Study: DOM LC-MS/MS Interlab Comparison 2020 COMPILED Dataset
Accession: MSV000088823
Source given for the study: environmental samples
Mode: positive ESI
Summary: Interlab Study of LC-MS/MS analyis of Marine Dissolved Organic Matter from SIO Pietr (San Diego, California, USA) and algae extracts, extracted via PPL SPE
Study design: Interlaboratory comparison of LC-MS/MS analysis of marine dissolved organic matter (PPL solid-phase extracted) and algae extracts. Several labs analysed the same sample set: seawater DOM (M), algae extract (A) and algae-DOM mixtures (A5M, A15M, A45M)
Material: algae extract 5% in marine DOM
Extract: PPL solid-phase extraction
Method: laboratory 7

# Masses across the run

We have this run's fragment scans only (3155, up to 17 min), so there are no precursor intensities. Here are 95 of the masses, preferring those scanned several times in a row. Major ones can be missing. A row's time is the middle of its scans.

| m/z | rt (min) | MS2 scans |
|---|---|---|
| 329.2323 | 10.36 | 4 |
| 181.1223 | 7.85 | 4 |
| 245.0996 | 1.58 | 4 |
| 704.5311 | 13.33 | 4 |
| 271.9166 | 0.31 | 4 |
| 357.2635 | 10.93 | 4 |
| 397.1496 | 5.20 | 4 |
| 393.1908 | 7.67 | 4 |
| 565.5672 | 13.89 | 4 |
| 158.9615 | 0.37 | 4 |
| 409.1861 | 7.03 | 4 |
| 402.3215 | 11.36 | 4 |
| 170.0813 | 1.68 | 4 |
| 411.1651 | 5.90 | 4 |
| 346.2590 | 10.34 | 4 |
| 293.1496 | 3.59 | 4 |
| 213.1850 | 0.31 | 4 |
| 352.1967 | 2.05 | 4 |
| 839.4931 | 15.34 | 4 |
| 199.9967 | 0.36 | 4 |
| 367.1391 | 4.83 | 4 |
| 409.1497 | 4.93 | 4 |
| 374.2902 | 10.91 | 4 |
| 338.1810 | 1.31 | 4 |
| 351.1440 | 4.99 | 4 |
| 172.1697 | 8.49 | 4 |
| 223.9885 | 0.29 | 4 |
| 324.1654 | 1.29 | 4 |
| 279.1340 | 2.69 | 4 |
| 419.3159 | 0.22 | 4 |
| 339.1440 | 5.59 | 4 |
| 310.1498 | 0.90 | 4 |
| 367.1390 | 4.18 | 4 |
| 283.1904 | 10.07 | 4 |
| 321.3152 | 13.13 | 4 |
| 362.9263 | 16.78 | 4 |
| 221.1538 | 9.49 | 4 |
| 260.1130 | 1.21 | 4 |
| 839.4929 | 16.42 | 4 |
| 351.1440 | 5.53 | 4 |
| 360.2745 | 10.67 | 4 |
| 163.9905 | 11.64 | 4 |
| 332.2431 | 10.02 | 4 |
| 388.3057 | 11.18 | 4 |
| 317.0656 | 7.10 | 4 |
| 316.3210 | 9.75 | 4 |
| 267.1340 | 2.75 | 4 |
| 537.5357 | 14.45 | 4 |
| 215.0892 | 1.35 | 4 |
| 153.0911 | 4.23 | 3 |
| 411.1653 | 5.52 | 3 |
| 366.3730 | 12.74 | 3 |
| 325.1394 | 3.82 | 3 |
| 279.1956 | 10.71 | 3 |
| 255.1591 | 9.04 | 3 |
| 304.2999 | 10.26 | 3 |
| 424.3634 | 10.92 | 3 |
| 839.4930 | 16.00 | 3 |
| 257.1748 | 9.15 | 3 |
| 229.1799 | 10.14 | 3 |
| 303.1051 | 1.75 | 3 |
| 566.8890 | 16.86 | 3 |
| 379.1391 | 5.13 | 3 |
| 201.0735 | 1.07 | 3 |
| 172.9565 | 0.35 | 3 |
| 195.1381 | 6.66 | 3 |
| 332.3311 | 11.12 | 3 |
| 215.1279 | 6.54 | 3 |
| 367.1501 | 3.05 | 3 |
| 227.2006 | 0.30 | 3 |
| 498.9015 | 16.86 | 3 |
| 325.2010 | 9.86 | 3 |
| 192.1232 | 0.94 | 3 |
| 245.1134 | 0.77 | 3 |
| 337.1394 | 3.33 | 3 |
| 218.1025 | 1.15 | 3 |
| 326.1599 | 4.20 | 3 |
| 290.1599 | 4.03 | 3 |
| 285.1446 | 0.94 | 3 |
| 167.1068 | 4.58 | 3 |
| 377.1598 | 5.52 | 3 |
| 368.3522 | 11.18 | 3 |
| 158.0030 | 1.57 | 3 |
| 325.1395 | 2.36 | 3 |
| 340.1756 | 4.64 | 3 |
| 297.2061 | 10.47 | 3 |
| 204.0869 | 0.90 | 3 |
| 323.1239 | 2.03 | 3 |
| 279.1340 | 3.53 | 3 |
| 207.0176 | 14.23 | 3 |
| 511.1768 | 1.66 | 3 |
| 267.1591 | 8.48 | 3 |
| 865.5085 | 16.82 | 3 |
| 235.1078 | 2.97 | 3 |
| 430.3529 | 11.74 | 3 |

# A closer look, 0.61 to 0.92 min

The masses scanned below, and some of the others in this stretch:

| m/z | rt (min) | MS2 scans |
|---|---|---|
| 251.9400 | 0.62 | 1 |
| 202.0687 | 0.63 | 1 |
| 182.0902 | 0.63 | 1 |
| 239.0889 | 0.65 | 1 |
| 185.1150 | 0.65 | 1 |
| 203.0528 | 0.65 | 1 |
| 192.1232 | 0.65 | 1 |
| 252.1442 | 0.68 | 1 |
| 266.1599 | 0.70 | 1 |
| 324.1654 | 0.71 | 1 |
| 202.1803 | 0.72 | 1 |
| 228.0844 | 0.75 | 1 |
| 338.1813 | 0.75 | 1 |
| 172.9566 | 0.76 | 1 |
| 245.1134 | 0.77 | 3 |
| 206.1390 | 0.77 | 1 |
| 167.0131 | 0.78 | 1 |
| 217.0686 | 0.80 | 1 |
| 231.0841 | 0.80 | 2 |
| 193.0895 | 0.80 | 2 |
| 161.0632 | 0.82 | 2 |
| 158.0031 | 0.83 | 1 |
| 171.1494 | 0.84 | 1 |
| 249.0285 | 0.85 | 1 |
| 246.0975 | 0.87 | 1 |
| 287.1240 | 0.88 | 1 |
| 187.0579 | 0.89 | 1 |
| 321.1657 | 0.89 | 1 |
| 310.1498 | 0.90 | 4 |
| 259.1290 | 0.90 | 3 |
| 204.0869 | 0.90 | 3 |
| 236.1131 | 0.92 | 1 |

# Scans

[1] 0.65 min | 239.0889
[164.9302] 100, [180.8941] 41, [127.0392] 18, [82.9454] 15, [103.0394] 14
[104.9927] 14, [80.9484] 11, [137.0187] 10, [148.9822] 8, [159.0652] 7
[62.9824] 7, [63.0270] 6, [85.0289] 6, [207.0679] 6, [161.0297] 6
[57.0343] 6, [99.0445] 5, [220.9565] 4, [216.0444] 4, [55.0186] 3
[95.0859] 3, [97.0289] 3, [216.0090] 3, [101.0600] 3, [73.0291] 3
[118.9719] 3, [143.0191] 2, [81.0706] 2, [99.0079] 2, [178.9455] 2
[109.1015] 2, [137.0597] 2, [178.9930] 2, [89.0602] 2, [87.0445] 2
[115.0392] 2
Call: Composition C10H16NaO5+; not identified further. This ion alone may not settle the call. Much of the strong signal is not assigned to this ion.

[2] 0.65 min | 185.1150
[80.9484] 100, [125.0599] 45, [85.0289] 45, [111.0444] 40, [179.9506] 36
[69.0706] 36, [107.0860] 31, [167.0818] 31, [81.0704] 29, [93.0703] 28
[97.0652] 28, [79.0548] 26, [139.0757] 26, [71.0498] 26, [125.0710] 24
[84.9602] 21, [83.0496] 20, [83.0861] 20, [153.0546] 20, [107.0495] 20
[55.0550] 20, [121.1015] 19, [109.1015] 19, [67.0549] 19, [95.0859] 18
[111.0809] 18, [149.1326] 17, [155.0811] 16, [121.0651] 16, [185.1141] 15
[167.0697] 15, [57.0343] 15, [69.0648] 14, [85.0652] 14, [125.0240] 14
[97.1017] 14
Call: Low-mass fragments fit 139.0757 C8H11O2+, 125.0710 C6H9N2O+, 125.0599 C7H9O2+, 111.0809 C7H11O+, 111.0444 C6H7O2+. No formula scored well. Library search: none.

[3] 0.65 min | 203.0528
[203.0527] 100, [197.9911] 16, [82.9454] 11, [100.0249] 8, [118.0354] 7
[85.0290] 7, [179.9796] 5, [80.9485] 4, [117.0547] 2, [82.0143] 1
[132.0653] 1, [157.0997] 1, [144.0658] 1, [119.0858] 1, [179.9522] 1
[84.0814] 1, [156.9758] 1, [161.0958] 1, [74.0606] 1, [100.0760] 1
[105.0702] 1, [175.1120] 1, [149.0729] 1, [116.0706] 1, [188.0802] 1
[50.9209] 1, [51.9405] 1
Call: Ion formula probably C6H12NaO6+.

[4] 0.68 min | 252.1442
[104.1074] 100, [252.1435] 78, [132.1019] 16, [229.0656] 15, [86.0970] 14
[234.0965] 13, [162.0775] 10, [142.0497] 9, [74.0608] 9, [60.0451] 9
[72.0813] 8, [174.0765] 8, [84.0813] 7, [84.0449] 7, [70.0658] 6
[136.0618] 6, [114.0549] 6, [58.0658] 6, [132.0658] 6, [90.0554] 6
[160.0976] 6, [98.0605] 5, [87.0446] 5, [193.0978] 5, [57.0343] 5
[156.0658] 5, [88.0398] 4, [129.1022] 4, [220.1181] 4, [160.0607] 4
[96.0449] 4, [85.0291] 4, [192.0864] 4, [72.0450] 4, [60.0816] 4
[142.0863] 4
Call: Ion C10H22NO6+, likely [M]+ of C10H22NO6; structure open. Estimated probability 0.81.
Structure candidates for C10H22NO6 [M]+, most likely first:
  C[N+](C)(C)CCOC(=O)C(O)C(O)C(O)CO (in silico) 16%
  none of these 84%
Assigned peaks:
  57.0343 C3H5O+
  58.0658 C3H8N+
  60.0451 C2H6NO+
  70.0658 C4H8N+
  72.0813 C4H10N+
  74.0608 C3H8NO+
  84.0449 C4H6NO+
  84.0813 C5H10N+
  86.0970 C5H12N+
  87.0446 C4H7O2+
  88.0398 C3H6NO2+
  90.0554 C3H8NO2+
  96.0449 C5H6NO+
  98.0605 C5H8NO+
  104.1074 C5H14NO+
  114.0549 C5H8NO2+
  132.0658 C5H10NO3+
  132.1019 C6H14NO2+
  136.0618 C4H10NO4+
  156.0658 C7H10NO3+
  160.0976 C7H14NO3+ (C3H8O3 lost)
  162.0775 C6H12NO4+ (C4H10O2 lost)
  174.0765 C7H12NO4+
  220.1181 C9H18NO5+ (CH4O lost)
  252.1435 C10H22NO6+ precursor

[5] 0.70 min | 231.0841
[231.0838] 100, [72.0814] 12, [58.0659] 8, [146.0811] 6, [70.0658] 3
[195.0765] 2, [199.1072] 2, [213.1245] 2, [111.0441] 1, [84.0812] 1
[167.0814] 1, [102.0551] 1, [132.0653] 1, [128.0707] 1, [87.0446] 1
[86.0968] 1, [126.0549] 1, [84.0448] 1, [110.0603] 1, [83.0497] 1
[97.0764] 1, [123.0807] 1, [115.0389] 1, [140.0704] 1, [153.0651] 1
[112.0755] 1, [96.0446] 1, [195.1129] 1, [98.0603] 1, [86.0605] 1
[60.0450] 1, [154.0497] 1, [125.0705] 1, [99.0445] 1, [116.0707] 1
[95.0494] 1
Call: Low-mass fragments fit 128.0707 C6H10NO2+, 126.0549 C6H8NO2+, 110.0603 C6H8NO+, 102.0551 C4H8NO2+, 98.0603 C5H8NO+, 97.0764 C5H9N2+, 96.0446 C5H6NO+, 95.0494 C6H7O+, 87.0446 C4H7O2+, 86.0605 C4H8NO+, 84.0812 C5H10N+, 84.0448 C4H6NO+, 72.0814 C4H10N+, 70.0658 C4H8N+, 60.0450 C2H6NO+. No formula scored well. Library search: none.

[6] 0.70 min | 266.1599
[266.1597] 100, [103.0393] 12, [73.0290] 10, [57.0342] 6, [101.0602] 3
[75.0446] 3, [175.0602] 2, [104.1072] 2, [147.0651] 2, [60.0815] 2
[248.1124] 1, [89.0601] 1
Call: Ion C11H24NO6+, likely [M]+ of C11H24NO6; structure open. This scan alone may not settle the call. Estimated probability 0.81.
Assigned peaks:
  57.0342 C3H5O+
  60.0815 C3H10N+
  73.0290 C3H5O2+
  75.0446 C3H7O2+
  89.0601 C4H9O2+
  101.0602 C5H9O2+
  103.0393 C4H7O3+
  104.1072 C5H14NO+
  147.0651 C6H11O4+
  266.1597 C11H24NO6+ precursor

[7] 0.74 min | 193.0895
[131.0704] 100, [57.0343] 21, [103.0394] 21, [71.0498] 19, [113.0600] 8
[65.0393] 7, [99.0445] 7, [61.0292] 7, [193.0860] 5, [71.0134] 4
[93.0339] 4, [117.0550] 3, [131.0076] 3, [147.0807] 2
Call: Ion C8H17O3S+, likely [M]+ of C8H17O3S; structure open. Estimated probability 0.85.
Structure candidates for C8H17O3S [M]+, most likely first:
  COC(=O)CC(O)CC[S+](C)C (in silico) 19%
  none of these 81%
Assigned peaks:
  57.0343 C3H5O+
  61.0292 C2H5O2+
  65.0393 C5H5+
  71.0498 C4H7O+
  99.0445 C5H7O2+
  103.0394 C4H7O3+ (C4H10S lost)
  113.0600 C6H9O2+
  131.0704 C6H11O3+ (C2H6S lost)

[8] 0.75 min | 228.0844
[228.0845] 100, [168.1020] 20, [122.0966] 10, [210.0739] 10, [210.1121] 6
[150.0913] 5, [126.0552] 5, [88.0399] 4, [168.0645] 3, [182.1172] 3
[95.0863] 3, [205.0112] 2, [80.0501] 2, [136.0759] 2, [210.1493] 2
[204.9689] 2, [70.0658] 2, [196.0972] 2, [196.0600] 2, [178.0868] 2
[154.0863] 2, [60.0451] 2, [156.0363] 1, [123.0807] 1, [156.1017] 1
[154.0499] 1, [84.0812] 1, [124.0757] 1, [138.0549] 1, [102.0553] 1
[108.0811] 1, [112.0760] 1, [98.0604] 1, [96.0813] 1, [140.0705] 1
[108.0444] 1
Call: Ion C8H15NNaO5+, likely [M+Na]+ of C8H15NO5; structure open. Estimated probability 0.74.
Assigned peaks:
  60.0451 C2H6NO+
  70.0658 C4H8N+
  80.0501 C5H6N+
  84.0812 C5H10N+
  88.0399 C3H6NO2+
  95.0863 C7H11+
  96.0813 C6H10N+
  98.0604 C5H8NO+
  102.0553 C4H8NO2+
  108.0444 C6H6NO+
  108.0811 C7H10N+
  112.0760 C6H10NO+
  123.0807 C8H11O+
  124.0757 C7H10NO+
  126.0552 C6H8NO2+
  136.0759 C8H10NO+
  138.0549 C7H8NO2+
  140.0705 C7H10NO2+
  154.0499 C7H8NO3+
  154.0863 C8H12NO2+
  168.0645 C6H11NNaO3+ (C2H4O2 lost)
  210.0739 C8H13NNaO4+ (H2O lost)
  228.0845 C8H15NNaO5+ precursor

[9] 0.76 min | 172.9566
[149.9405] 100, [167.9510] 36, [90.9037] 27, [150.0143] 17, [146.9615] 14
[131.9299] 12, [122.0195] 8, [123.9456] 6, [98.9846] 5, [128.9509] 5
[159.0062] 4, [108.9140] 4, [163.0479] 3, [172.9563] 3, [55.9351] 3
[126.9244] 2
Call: Reads as inorganic or metal-containing ion. Estimated probability 0.80.

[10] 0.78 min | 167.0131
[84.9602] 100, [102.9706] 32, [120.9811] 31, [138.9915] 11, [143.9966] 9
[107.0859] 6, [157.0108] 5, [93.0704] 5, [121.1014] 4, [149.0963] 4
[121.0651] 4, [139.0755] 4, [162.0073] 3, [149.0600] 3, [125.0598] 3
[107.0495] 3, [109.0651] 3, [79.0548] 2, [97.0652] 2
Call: Reads as inorganic or metal-containing ion. Estimated probability 0.80.

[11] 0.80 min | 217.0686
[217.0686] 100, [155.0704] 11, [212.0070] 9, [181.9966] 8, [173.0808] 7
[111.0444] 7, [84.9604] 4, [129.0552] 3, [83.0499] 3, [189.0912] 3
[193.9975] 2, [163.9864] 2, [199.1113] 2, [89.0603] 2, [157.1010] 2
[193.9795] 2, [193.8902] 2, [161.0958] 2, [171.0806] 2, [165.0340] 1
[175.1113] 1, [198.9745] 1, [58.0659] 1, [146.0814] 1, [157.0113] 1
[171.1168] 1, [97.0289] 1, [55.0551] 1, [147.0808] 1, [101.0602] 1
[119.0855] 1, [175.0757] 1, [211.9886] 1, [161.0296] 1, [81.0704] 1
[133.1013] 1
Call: Low-mass fragments fit 171.0806 C12H11O+, 119.0855 C9H11+, 101.0602 C5H9O2+, 89.0603 C4H9O2+. No formula scored well. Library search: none.

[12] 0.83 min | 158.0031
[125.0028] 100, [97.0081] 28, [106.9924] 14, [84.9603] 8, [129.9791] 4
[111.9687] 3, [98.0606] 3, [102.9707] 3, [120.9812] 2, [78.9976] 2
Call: Likely calcium adduct ion: CaC6H4N3+. Estimated probability 0.67.

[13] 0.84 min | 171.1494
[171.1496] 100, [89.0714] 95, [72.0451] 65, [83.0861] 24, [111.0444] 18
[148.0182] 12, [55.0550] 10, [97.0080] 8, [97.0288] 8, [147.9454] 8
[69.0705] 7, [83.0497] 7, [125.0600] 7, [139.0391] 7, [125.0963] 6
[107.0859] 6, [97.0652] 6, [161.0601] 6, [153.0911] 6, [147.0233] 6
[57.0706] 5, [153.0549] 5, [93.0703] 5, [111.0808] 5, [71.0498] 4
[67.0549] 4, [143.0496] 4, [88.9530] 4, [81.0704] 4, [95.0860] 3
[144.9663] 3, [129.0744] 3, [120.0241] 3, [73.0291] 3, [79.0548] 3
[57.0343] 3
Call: Ion C9H19N2O+, likely [M+H]+ of C9H18N2O; structure open. Estimated probability 0.88.
Structure candidates for C9H18N2O [M+H]+, most likely first:
  3-Cyclohexyl-1,1-dimethylurea, CN(C)C(=O)NC1CCCCC1 34%
  none of these 66%
Assigned peaks:
  55.0550 C4H7+
  57.0706 C4H9+
  67.0549 C5H7+
  69.0705 C5H9+
  71.0498 C4H7O+
  72.0451 C3H6NO+ (C6H13N lost)
  83.0497 C5H7O+ (C4H12N2 lost)
  83.0861 C6H11+ (C3H8N2O lost)
  89.0714 C3H9N2O+ (C6H10 lost)
  93.0703 C7H9+
  97.0652 C6H9O+ (C3H10N2 lost)
  107.0859 C8H11+
  111.0808 C7H11O+ (C2H8N2 lost)
  125.0963 C8H13O+ (CH6N2 lost)
  171.1496 C9H19N2O+ precursor

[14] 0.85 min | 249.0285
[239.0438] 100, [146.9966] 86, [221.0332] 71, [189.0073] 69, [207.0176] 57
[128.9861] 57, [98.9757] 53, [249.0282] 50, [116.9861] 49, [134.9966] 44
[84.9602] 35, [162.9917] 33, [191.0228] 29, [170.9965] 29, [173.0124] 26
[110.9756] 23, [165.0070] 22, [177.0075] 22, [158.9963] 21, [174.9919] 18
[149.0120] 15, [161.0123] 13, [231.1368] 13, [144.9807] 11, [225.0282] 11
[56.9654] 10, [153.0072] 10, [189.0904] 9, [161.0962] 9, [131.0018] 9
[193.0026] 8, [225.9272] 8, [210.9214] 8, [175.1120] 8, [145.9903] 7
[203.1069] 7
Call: Likely calcium adduct ion: CaC7H13O7+. Estimated probability 0.84.

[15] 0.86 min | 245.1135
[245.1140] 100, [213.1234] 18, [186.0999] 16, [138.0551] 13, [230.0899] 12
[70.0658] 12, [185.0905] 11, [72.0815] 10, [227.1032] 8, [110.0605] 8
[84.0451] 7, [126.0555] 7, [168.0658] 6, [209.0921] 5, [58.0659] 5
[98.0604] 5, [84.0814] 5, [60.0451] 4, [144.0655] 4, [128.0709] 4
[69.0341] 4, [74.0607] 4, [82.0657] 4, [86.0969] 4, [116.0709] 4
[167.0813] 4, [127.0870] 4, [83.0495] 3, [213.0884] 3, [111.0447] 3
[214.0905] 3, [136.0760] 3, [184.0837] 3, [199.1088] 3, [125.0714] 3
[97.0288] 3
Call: Ion formula probably C10H17N2O5+. Estimated probability 0.78.
Assigned peaks:
  58.0659 C3H8N+
  60.0451 C2H6NO+
  69.0341 C4H5O+
  70.0658 C4H8N+
  72.0815 C4H10N+
  74.0607 C3H8NO+
  82.0657 C5H8N+
  83.0495 C5H7O+
  84.0451 C4H6NO+
  84.0814 C5H10N+
  86.0969 C5H12N+
  97.0288 C5H5O2+
  98.0604 C5H8NO+
  110.0605 C6H8NO+
  111.0447 C6H7O2+
  116.0709 C5H10NO2+
  125.0714 C6H9N2O+
  126.0555 C6H8NO2+
  127.0870 C6H11N2O+
  128.0709 C6H10NO2+
  136.0760 C8H10NO+
  138.0551 C7H8NO2+
  144.0655 C6H10NO3+
  167.0813 C8H11N2O2+ (C2H6O3 lost)
  168.0658 C8H10NO3+ (C2H7NO2 lost)
  199.1088 C9H15N2O3+ (CH2O2 lost)
  209.0921 C10H13N2O3+ (2 H2O lost)
  213.0884 C9H13N2O4+ (CH4O lost)
  227.1032 C10H15N2O4+ (H2O lost)
  230.0899 C9H14N2O5+•
  245.1140 C10H17N2O5+ precursor

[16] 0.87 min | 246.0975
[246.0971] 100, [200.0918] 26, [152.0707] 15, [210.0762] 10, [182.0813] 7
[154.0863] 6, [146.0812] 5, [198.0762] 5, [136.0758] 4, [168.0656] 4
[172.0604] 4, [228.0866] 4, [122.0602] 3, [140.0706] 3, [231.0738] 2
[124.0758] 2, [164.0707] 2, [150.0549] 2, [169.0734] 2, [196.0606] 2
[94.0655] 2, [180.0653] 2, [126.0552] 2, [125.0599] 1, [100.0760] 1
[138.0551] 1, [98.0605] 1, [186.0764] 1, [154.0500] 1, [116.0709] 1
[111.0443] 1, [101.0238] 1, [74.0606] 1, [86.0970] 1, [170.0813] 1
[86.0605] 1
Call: Tentatively Mycosporine glycine, COC1=C(NCC(=O)O)CC(O)(CO)CC1=O (C10H15NO6, [M+H]+). Estimated probability 0.53.
Structure candidates for C10H15NO6 [M+H]+, most likely first:
  Mycosporine glycine, COC1=C(NCC(=O)O)CC(O)(CO)CC1=O 53%
  none of these 47%
Assigned peaks:
  94.0655 C6H8N+
  98.0605 C5H8NO+
  100.0760 C5H10NO+
  111.0443 C6H7O2+
  116.0709 C5H10NO2+
  122.0602 C7H8NO+
  124.0758 C7H10NO+
  125.0599 C7H9O2+
  126.0552 C6H8NO2+
  136.0758 C8H10NO+
  138.0551 C7H8NO2+
  140.0706 C7H10NO2+
  146.0812 C6H12NO3+
  150.0549 C8H8NO2+
  152.0707 C8H10NO2+ (C2H6O4 lost)
  154.0500 C7H8NO3+ (C3H8O3 lost)
  154.0863 C8H12NO2+ (C2H4O4 lost)
  164.0707 C9H10NO2+
  168.0656 C8H10NO3+ (C2H6O3 lost)
  172.0604 C7H10NO4+ (C3H6O2 lost)
  180.0653 C9H10NO3+
  182.0813 C9H12NO3+ (CH2O2 + H2O lost)
  186.0764 C8H12NO4+ (C2H4O2 lost)
  196.0606 C9H10NO4+
  198.0762 C9H12NO4+ (CH4O2 lost)
  200.0918 C9H14NO4+ (CH2O2 lost)
  210.0762 C10H12NO4+ (2 H2O lost)
  228.0866 C10H14NO5+ (H2O lost)
  246.0971 C10H16NO6+ precursor

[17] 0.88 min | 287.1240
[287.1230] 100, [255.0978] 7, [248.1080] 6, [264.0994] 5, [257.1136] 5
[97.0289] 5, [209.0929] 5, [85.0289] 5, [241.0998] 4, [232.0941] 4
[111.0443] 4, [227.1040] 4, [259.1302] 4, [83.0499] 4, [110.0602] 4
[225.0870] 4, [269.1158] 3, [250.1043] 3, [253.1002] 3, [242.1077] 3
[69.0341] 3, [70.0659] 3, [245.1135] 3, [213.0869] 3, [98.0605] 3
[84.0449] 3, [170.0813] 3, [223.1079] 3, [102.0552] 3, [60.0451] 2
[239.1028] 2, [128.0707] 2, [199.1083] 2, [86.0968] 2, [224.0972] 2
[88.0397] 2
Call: Composition C12H19N2O6+; not identified further. This ion alone may not settle the call. Estimated probability 0.96.
Assigned peaks:
  60.0451 C2H6NO+
  69.0341 C4H5O+
  70.0659 C4H8N+
  83.0499 C5H7O+
  84.0449 C4H6NO+
  85.0289 C4H5O2+
  86.0968 C5H12N+
  88.0397 C3H6NO2+
  97.0289 C5H5O2+
  98.0605 C5H8NO+
  102.0552 C4H8NO2+
  110.0602 C6H8NO+
  111.0443 C6H7O2+
  128.0707 C6H10NO2+
  170.0813 C8H12NO3+
  199.1083 C9H15N2O3+ (C3H4O3 lost)
  209.0929 C10H13N2O3+ (C2H6O3 lost)
  213.0869 C9H13N2O4+ (C3H6O2 lost)
  223.1079 C11H15N2O3+ (CH2O2 + H2O lost)
  225.0870 C10H13N2O4+ (C2H6O2 lost)
  227.1040 C10H15N2O4+ (C2H4O2 lost)
  239.1028 C11H15N2O4+ (CH4O2 lost)
  245.1135 C10H17N2O5+ (C2H2O lost)
  255.0978 C11H15N2O5+ (CH4O lost)
  257.1136 C11H17N2O5+ (CH2O lost)
  259.1302 C11H19N2O5+ (CO lost)
  287.1230 C12H19N2O6+ precursor

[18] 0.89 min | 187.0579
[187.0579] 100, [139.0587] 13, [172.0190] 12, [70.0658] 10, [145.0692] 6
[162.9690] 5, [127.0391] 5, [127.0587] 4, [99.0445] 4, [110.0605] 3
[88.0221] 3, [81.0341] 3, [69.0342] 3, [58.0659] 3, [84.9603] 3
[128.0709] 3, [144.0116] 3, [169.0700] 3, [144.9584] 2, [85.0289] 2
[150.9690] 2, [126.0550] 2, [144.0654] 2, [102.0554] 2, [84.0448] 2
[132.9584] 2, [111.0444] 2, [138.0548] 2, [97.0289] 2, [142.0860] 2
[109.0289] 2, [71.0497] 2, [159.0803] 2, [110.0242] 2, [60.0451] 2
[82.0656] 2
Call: Low-mass fragments fit 110.0605 C6H8NO+, 110.0242 C5H4NO2+, 84.0448 C4H6NO+, 82.0656 C5H8N+, 71.0497 C4H7O+. No formula scored well. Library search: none.

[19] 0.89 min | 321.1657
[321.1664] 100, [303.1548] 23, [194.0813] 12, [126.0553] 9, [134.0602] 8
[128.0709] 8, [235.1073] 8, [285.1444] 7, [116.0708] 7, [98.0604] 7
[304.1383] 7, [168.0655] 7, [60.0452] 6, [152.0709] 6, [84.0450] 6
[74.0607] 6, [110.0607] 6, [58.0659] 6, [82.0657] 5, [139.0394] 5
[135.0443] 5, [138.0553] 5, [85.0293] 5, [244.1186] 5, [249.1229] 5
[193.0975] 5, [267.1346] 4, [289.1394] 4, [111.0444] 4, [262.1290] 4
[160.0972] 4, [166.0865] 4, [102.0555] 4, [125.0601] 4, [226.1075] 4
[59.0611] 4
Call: Ion C13H25N2O7+, likely [M+H]+ of C13H24N2O7; structure open. Estimated probability 0.92.
Assigned peaks:
  58.0659 C3H8N+
  59.0611 C2H7N2+
  60.0452 C2H6NO+
  74.0607 C3H8NO+
  82.0657 C5H8N+
  84.0450 C4H6NO+
  85.0293 C4H5O2+
  98.0604 C5H8NO+
  102.0555 C4H8NO2+
  110.0607 C6H8NO+
  111.0444 C6H7O2+
  116.0708 C5H10NO2+
  125.0601 C7H9O2+
  126.0553 C6H8NO2+
  128.0709 C6H10NO2+
  134.0602 C8H8NO+
  135.0443 C8H7O2+
  138.0553 C7H8NO2+
  139.0394 C7H7O3+
  152.0709 C8H10NO2+
  160.0972 C7H14NO3+
  166.0865 C9H12NO2+
  168.0655 C8H10NO3+
  193.0975 C10H13N2O2+
  194.0813 C10H12NO3+
  226.1075 C11H16NO4+
  244.1186 C11H18NO5+ (C2H7NO2 lost)
  262.1290 C11H20NO6+ (C2H5NO lost)
  267.1346 C13H19N2O4+ (3 H2O lost)
  285.1444 C13H21N2O5+ (2 H2O lost)
  289.1394 C12H21N2O6+ (CH4O lost)
  321.1664 C13H25N2O7+ precursor

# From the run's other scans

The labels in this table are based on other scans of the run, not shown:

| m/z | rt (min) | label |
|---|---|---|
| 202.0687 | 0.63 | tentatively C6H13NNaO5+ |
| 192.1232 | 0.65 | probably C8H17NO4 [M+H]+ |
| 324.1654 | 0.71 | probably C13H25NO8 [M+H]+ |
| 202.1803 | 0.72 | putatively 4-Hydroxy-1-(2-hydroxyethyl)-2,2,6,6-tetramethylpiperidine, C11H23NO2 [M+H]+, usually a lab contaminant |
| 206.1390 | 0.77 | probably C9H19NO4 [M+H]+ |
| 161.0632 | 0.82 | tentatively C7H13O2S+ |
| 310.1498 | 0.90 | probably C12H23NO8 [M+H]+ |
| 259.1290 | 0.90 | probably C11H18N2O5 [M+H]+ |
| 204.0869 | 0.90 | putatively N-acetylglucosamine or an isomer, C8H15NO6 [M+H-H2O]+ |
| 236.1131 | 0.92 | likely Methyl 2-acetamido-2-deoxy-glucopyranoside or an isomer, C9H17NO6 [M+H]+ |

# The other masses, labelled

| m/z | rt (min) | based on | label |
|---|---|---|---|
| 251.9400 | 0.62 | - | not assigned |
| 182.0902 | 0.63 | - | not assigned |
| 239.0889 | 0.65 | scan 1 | probably C10H16NaO5+ (the spectrum may be mixed) |
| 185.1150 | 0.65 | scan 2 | not assigned |
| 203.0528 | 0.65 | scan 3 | tentatively C6H12NaO6+ |
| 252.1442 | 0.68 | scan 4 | probably C10H22NO6 [M]+ |
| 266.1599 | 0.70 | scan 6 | probably C11H24NO6 [M]+ |
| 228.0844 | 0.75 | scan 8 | probably C8H15NO5 [M+Na]+ |
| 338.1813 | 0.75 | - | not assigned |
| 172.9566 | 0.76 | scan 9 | probably an inorganic or metal-containing ion |
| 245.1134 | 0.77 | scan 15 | tentatively C10H17N2O5+ |
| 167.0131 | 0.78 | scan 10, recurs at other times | probably an inorganic or metal-containing ion (perhaps background, or a peak's tail) |
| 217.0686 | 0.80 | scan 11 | not assigned |
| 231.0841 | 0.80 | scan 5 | not assigned |
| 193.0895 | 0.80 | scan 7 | probably C8H17O3S [M]+ |
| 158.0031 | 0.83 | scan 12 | probably a calcium adduct ion |
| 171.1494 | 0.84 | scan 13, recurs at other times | probably C9H18N2O [M+H]+ (perhaps background, or a peak's tail) |
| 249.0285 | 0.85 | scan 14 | probably a calcium adduct ion |
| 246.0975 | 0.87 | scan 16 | tentatively Mycosporine glycine, C10H15NO6 [M+H]+ |
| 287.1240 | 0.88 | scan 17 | probably C12H19N2O6+ |
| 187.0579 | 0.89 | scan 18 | not assigned |
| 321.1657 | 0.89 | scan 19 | probably C13H24N2O7 [M+H]+ |